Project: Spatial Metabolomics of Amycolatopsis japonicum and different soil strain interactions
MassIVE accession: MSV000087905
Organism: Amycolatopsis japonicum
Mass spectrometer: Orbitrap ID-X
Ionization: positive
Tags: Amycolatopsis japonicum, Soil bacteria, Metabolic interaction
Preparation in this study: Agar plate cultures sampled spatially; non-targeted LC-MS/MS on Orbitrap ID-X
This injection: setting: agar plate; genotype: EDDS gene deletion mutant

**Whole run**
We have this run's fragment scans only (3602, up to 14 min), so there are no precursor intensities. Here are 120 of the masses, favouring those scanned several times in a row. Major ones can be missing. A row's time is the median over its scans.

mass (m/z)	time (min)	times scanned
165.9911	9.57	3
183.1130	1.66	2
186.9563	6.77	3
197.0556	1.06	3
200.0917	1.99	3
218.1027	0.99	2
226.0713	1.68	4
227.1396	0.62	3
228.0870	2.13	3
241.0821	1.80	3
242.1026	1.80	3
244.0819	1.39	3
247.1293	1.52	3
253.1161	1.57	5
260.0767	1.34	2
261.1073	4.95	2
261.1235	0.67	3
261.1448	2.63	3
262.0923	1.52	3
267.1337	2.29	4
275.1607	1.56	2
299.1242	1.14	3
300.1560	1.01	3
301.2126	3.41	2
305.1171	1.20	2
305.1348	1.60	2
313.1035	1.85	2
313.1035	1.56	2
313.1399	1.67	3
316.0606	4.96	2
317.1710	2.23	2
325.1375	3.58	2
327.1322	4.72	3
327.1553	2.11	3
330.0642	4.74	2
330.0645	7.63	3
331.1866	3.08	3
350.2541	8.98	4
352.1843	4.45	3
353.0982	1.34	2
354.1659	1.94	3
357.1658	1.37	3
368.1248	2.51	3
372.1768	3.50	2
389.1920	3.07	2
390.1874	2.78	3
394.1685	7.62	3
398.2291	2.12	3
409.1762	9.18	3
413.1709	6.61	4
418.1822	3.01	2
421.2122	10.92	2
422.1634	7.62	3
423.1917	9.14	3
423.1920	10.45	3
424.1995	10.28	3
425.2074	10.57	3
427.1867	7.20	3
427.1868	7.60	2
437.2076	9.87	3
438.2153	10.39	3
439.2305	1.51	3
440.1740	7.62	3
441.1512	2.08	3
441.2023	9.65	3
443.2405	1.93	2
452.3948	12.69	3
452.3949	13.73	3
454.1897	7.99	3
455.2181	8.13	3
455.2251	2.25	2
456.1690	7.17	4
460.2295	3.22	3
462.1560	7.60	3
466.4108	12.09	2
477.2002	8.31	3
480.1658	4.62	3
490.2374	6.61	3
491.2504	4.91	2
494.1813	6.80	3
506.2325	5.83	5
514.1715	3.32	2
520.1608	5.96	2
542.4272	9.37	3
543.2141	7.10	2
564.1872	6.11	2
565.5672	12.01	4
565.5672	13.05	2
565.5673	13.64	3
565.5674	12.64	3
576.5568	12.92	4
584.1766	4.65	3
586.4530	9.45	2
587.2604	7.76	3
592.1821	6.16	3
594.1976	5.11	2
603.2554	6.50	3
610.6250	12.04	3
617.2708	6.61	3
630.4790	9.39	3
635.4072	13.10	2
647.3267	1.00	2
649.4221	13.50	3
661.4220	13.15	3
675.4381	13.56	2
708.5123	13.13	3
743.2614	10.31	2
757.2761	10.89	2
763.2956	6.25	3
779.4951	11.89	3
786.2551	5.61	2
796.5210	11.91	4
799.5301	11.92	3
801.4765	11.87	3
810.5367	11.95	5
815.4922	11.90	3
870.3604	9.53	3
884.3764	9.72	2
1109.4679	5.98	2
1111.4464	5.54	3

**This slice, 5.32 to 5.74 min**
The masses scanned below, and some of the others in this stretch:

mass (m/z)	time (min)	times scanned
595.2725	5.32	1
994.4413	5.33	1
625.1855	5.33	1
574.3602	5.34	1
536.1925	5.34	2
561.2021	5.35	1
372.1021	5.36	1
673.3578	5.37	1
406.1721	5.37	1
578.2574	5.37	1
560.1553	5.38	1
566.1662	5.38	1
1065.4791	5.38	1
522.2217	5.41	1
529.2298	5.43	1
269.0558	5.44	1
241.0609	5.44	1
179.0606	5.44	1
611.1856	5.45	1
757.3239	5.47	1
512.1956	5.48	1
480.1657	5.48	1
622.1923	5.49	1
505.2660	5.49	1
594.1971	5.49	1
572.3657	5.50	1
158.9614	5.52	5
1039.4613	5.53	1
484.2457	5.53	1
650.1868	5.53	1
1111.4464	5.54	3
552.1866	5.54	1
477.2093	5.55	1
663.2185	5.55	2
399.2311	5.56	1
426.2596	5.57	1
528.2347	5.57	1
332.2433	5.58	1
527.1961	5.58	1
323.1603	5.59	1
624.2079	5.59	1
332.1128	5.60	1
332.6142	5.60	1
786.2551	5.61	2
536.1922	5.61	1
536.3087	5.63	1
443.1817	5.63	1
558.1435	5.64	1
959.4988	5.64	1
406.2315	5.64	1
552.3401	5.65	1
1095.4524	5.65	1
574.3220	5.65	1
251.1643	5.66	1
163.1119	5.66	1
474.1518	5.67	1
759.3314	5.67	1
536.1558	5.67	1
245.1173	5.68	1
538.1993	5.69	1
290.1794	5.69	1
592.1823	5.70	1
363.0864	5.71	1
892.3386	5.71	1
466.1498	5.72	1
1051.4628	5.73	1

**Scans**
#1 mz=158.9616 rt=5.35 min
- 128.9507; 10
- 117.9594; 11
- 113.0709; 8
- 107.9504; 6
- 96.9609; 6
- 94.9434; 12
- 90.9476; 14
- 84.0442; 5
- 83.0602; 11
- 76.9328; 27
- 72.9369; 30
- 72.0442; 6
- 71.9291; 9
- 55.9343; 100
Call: Likely salt cluster ion. Confidence 0.80.

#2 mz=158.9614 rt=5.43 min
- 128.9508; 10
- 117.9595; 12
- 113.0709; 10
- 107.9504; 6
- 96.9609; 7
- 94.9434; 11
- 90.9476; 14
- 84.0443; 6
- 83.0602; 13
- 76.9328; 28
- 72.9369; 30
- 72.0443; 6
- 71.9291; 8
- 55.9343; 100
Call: Likely salt cluster ion. Confidence 0.80.

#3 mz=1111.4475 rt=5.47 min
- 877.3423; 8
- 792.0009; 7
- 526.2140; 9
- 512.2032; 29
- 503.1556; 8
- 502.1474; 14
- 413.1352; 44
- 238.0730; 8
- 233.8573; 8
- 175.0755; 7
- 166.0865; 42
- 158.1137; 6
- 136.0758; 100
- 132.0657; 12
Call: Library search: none. Formula: undetermined. Low-mass fragments fit 166.0865 C9H12NO2+, 136.0758 C8H10NO+, 132.0657 C5H10NO3+. Often a marker: 136.0758 (tyrosine immonium); isomers are possible.

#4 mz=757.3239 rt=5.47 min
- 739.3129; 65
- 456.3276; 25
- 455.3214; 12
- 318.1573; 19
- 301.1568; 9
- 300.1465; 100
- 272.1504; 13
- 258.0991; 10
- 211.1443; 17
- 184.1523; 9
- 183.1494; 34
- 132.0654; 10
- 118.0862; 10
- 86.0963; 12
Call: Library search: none. Formula: undetermined. Precursor loses H2O to 739.3129. Low-mass fragments fit 132.0654 C5H10NO3+, 118.0862 C5H12NO2+, 86.0963 C5H12N+.

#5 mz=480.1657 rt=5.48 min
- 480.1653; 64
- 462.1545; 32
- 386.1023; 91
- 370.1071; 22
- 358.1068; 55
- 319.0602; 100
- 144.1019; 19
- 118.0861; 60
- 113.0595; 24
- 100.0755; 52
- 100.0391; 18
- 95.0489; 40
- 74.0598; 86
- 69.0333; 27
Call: The ion is C26H26NO8+. Confidence 1.00.
Peaks:
69.0333: C4H5O+
74.0598: C3H8NO+
95.0489: C6H7O+
100.0391: C4H6NO2+
100.0755: C5H10NO+
113.0595: C6H9O2+
118.0861: C5H12NO2+
144.1019: C7H14NO2+
319.0602: C19H11O5+
358.1068: C22H16NO4+
370.1071: C23H16NO4+
386.1023: C23H16NO5+
462.1545: C26H24NO7+ loss of H2O
480.1653: precursor

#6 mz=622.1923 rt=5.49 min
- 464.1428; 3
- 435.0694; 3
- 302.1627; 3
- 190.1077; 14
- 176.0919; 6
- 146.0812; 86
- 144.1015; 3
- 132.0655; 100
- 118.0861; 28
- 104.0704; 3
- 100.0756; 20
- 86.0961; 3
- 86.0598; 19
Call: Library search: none. Formula: undetermined. Low-mass fragments fit 146.0812 C6H12NO3+, 132.0655 C5H10NO3+, 118.0861 C5H12NO2+, 100.0756 C5H10NO+, 86.0598 C4H8NO+.

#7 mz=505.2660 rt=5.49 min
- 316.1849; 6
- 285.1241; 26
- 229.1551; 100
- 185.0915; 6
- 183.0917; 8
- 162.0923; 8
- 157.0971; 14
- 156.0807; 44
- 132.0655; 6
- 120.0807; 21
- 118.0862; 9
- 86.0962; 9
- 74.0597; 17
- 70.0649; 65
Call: Tentative composition C25H37N4O7+. Confidence 0.81.
Peaks:
70.0649: C4H8N+
74.0597: C3H8NO+
86.0962: C5H12N+
118.0862: C5H12NO2+
120.0807: C8H10N+
132.0655: C5H10NO3+
156.0807: C11H10N+
157.0971: C7H13N2O2+
183.0917: C12H11N2+
185.0915: C8H13N2O3+
229.1551: C11H21N2O3+
285.1241: C16H17N2O3+
Chance of each structure for C25H36N4O7 [M+H]+:
CCC(C)C(NC(=O)C1CCCN1C(=O)C(CCC(=O)O)NC(=O)C(N)Cc1ccccc1)C(=O)O (in silico) 0.07
CCC(C)C(NC(=O)C1CCCN1C(=O)C(Cc1ccccc1)NC(=O)C(N)CCC(=O)O)C(=O)O (in silico) 0.04
CC(C)CC(NC(=O)C1CCCN1C(=O)C(CCC(=O)O)NC(=O)C(N)Cc1ccccc1)C(=O)O (in silico) 0.03
other 0.86

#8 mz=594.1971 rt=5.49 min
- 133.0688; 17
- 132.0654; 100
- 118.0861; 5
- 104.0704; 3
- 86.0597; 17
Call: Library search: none. Candidate ion formulas, none certain: C31H32NO11+, score 0.68. Assuming C31H32NO11+: fragments: 132.0654 C5H10NO3+, 118.0861 C5H12NO2+, 86.0597 C4H8NO+.

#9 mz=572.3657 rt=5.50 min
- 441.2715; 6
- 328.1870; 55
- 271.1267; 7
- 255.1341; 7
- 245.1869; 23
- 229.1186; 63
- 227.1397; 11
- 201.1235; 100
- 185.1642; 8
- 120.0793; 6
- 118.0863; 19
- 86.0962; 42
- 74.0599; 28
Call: Likely formula C27H49N5O8 ([M+H]+, ion C27H50N5O8+). Confidence 0.94.
Peaks:
74.0599: C3H8NO+
86.0962: C5H12N+
118.0863: C5H12NO2+
185.1642: C10H21N2O+
201.1235: C9H17N2O3+
227.1397: C11H19N2O3+
229.1186: C10H17N2O4+
245.1869: C12H25N2O3+
255.1341: C12H19N2O4+
328.1870: C15H26N3O5+
441.2715: C21H37N4O6+

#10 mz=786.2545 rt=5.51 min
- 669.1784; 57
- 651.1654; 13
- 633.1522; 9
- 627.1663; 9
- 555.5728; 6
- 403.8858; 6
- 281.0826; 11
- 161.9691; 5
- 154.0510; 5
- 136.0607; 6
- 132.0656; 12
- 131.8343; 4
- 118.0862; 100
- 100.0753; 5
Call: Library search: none. Formula: undetermined. Low-mass fragments fit 132.0656 C5H10NO3+, 118.0862 C5H12NO2+, 100.0753 C5H10NO+.

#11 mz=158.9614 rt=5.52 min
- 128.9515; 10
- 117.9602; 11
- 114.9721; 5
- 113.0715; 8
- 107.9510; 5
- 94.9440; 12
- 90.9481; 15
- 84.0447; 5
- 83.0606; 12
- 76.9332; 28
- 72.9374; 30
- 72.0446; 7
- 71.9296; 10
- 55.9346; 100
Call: Likely salt cluster ion. Confidence 0.80.

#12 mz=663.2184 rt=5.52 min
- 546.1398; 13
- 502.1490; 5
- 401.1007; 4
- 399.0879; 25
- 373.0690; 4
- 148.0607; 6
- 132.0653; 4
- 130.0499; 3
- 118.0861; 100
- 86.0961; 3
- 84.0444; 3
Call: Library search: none. Formula: undetermined. Low-mass fragments fit 148.0607 C5H10NO4+, 118.0861 C5H12NO2+.

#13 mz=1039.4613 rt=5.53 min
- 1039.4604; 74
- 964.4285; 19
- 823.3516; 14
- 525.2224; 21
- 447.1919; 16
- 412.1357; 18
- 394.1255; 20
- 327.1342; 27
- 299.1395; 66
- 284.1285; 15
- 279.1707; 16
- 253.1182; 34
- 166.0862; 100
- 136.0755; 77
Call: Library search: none. Formula: undetermined. Precursor loses C2H5NO2 to 964.4285. Low-mass fragments fit 136.0755 C8H10NO+. Often a marker: 136.0755 (tyrosine immonium); isomers are possible.

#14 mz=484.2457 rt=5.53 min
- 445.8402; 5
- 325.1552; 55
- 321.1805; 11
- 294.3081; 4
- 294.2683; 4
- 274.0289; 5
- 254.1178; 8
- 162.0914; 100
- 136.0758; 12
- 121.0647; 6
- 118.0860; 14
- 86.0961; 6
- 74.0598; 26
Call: Tentative composition C26H34N3O6+. Confidence 0.80.
Peaks:
74.0598: C3H8NO+
86.0961: C5H12N+
118.0860: C5H12NO2+
121.0647: C8H9O+
136.0758: C8H10NO+
162.0914: C10H12NO+
254.1178: C16H16NO2+
321.1805: C17H25N2O4+
325.1552: C19H21N2O3+

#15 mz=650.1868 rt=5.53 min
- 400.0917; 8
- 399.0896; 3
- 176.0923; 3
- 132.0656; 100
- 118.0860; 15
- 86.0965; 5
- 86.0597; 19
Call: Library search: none. Formula: undetermined. Low-mass fragments fit 132.0656 C5H10NO3+, 118.0860 C5H12NO2+, 86.0597 C4H8NO+.

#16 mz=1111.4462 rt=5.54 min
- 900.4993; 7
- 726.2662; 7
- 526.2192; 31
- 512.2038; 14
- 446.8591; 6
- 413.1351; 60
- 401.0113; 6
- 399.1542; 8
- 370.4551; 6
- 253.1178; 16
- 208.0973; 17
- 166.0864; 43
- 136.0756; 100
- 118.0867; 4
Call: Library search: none. Formula: undetermined. Low-mass fragments fit 166.0864 C9H12NO2+, 136.0756 C8H10NO+. Often a marker: 136.0756 (tyrosine immonium); isomers are possible.

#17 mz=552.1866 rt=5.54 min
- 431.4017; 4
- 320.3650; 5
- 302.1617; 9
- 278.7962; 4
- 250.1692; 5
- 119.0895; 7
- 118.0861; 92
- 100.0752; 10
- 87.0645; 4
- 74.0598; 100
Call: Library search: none. Formula: undetermined. Low-mass fragments fit 118.0861 C5H12NO2+, 100.0752 C5H10NO+, 74.0598 C3H8NO+.

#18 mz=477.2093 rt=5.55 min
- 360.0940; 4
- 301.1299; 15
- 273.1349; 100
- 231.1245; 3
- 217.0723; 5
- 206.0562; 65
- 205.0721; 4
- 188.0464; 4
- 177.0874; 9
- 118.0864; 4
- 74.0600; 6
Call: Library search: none. Formula: undetermined. Low-mass fragments fit 74.0600 C3H8NO+.

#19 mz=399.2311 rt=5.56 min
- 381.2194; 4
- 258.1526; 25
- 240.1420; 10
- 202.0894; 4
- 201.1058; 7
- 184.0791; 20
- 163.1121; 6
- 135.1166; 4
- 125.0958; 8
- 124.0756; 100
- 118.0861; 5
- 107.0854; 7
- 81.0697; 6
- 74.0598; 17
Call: Tentative composition C20H35N2O4S+. Confidence 0.51.
Peaks:
74.0598: C3H8NO+
81.0697: C6H9+
107.0854: C8H11+
118.0861: C5H12NO2+
124.0756: C7H10NO+
125.0958: C8H13O+
135.1166: C10H15+
163.1121: C11H15O+
184.0791: C9H14NOS+
201.1058: C9H17N2OS+
202.0894: C9H16NO2S+
240.1420: C13H22NOS+
258.1526: C13H24NO2S+
381.2194: C20H33N2O3S+ loss of H2O

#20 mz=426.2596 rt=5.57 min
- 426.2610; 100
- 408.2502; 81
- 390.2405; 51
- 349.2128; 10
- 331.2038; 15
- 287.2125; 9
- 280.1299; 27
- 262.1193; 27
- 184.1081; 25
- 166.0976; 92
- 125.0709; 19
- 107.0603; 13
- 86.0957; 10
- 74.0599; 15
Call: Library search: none. Formula: undetermined. Low-mass fragments fit 166.0976 C8H12N3O+, 125.0709 C6H9N2O+, 107.0603 C6H7N2+, 74.0599 C3H8NO+.

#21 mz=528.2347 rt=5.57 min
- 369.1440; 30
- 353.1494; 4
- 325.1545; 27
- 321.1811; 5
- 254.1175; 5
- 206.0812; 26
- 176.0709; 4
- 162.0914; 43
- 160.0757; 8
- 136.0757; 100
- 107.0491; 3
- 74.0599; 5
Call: Likely formula C27H33N3O8 ([M+H]+, ion C27H34N3O8+). Confidence 0.90.
Peaks:
74.0599: C3H8NO+
136.0757: C8H10NO+
160.0757: C10H10NO+
162.0914: C10H12NO+
206.0812: C11H12NO3+
254.1175: C16H16NO2+
321.1811: C17H25N2O4+
325.1545: C19H21N2O3+
369.1440: C20H21N2O5+

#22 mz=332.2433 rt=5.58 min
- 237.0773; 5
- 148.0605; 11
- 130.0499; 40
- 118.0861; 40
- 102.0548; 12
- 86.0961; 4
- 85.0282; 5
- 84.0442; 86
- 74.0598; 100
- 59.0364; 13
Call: Tentative composition C17H34NO5+. Confidence 0.64.
Peaks:
74.0598: C3H8NO+
84.0442: C4H6NO+
85.0282: C4H5O2+
102.0548: C4H8NO2+
118.0861: C5H12NO2+
130.0499: C5H8NO3+
148.0605: C5H10NO4+

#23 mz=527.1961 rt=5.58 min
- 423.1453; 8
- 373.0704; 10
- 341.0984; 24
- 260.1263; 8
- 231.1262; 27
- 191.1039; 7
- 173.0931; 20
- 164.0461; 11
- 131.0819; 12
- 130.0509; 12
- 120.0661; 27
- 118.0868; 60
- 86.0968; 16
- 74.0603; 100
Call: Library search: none. Formula: undetermined. Low-mass fragments fit 131.0819 C5H11N2O2+, 86.0968 C5H12N+, 74.0603 C3H8NO+. Often a marker: 86.0968 (leucine or isoleucine immonium); isomers are possible.

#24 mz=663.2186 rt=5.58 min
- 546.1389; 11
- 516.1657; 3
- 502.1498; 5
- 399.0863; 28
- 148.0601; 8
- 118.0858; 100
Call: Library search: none. Candidate ion formulas, none certain: C34H35N2O12+, score 0.28. Low-mass fragments fit 118.0858 C5H12NO2+.

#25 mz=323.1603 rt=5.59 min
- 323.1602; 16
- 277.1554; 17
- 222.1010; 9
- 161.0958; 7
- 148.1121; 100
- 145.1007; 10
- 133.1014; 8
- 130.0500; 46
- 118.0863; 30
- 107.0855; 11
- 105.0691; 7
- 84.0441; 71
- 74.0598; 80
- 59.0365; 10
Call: Likely formula C16H22N2O5 ([M+H]+, ion C16H23N2O5+). Confidence 0.96.
Peaks:
74.0598: C3H8NO+
84.0441: C4H6NO+
105.0691: C8H9+
107.0855: C8H11+
118.0863: C5H12NO2+
130.0500: C5H8NO3+
133.1014: C10H13+
145.1007: C11H13+
148.1121: C10H14N+
161.0958: C11H13O+
277.1554: C15H21N2O3+ loss of CH2O2
323.1602: precursor

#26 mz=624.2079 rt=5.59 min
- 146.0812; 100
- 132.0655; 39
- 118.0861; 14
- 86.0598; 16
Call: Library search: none. Candidate ion formulas, none certain: C32H34NO12+, score 0.67. Assuming C32H34NO12+: assigned product ions: 146.0812 C6H12NO3+, 132.0655 C5H10NO3+, 118.0861 C5H12NO2+, 86.0598 C4H8NO+.

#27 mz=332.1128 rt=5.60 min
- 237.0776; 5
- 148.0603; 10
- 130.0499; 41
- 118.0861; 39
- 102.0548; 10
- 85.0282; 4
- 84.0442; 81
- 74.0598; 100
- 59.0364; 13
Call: Formula C17H17NO6 ([M+H]+), rings plus double bonds: 10. No structure assigned.
Peaks:
74.0598: C3H8NO+
84.0442: C4H6NO+
85.0282: C4H5O2+
102.0548: C4H8NO2+
118.0861: C5H12NO2+
130.0499: C5H8NO3+
148.0603: C5H10NO4+

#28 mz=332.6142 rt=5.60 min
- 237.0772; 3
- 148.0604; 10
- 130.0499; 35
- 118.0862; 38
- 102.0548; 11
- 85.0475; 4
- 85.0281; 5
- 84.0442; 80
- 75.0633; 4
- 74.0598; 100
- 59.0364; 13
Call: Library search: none. Formula: undetermined. Low-mass fragments fit 130.0499 C5H8NO3+, 118.0862 C5H12NO2+, 102.0548 C4H8NO2+, 85.0281 C4H5O2+, 84.0442 C4H6NO+, 74.0598 C3H8NO+. Often a marker: 84.0442 (glutamate or glutamine fragment); isomers are possible.

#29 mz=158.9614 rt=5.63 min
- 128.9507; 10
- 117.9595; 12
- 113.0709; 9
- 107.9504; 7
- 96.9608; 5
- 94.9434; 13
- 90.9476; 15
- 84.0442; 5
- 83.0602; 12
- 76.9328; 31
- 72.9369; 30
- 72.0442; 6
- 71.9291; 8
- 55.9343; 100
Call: Likely salt cluster ion. Confidence 0.80.

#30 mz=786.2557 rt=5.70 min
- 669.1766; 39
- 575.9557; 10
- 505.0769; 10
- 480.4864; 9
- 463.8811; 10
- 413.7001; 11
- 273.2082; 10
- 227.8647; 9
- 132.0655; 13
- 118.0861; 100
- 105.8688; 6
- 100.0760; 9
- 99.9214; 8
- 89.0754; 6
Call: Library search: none. Formula: undetermined. Low-mass fragments fit 132.0655 C5H10NO3+, 118.0861 C5H12NO2+, 100.0760 C5H10NO+.

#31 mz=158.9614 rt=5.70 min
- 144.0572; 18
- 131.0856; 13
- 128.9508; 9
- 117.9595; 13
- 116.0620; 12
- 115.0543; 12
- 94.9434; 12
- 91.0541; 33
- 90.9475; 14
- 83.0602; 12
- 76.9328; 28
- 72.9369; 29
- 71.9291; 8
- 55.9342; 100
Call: Likely salt cluster ion. Confidence 0.80.

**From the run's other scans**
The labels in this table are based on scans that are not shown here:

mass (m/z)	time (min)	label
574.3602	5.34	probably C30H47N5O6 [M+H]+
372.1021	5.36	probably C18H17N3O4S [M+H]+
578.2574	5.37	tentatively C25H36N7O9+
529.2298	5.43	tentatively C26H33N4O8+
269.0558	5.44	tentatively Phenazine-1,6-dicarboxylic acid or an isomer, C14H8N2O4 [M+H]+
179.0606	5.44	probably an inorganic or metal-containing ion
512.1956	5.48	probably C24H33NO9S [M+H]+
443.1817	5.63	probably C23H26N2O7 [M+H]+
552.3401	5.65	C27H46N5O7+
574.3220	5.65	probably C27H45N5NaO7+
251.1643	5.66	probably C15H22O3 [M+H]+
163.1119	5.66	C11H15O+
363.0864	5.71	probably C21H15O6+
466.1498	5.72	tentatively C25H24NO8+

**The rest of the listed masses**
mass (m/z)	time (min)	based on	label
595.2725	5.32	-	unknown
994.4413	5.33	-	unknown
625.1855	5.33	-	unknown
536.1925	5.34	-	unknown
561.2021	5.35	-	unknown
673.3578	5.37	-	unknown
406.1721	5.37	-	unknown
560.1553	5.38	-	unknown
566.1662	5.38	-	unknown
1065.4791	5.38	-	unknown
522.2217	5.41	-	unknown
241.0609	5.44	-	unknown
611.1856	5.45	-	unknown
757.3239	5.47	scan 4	unknown
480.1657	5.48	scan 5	C26H26NO8+
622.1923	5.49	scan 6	unknown
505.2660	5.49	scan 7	tentatively C25H37N4O7+
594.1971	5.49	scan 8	unknown
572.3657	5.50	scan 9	probably C27H49N5O8 [M+H]+
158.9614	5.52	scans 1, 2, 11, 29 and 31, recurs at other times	probably a salt cluster ion (perhaps background, or a peak's tail)
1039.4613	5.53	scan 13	unknown
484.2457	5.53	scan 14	tentatively C26H34N3O6+
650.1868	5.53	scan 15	unknown
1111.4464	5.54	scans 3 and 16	unknown
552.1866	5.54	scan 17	unknown
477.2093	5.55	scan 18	unknown
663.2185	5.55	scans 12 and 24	unknown
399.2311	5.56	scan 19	tentatively C20H35N2O4S+
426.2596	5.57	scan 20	unknown
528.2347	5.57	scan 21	probably C27H33N3O8 [M+H]+
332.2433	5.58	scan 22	tentatively C17H34NO5+
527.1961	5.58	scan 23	unknown
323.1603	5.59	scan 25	probably C16H22N2O5 [M+H]+
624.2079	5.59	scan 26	unknown
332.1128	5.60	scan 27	probably C17H17NO6 [M+H]+
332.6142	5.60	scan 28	unknown
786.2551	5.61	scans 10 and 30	unknown
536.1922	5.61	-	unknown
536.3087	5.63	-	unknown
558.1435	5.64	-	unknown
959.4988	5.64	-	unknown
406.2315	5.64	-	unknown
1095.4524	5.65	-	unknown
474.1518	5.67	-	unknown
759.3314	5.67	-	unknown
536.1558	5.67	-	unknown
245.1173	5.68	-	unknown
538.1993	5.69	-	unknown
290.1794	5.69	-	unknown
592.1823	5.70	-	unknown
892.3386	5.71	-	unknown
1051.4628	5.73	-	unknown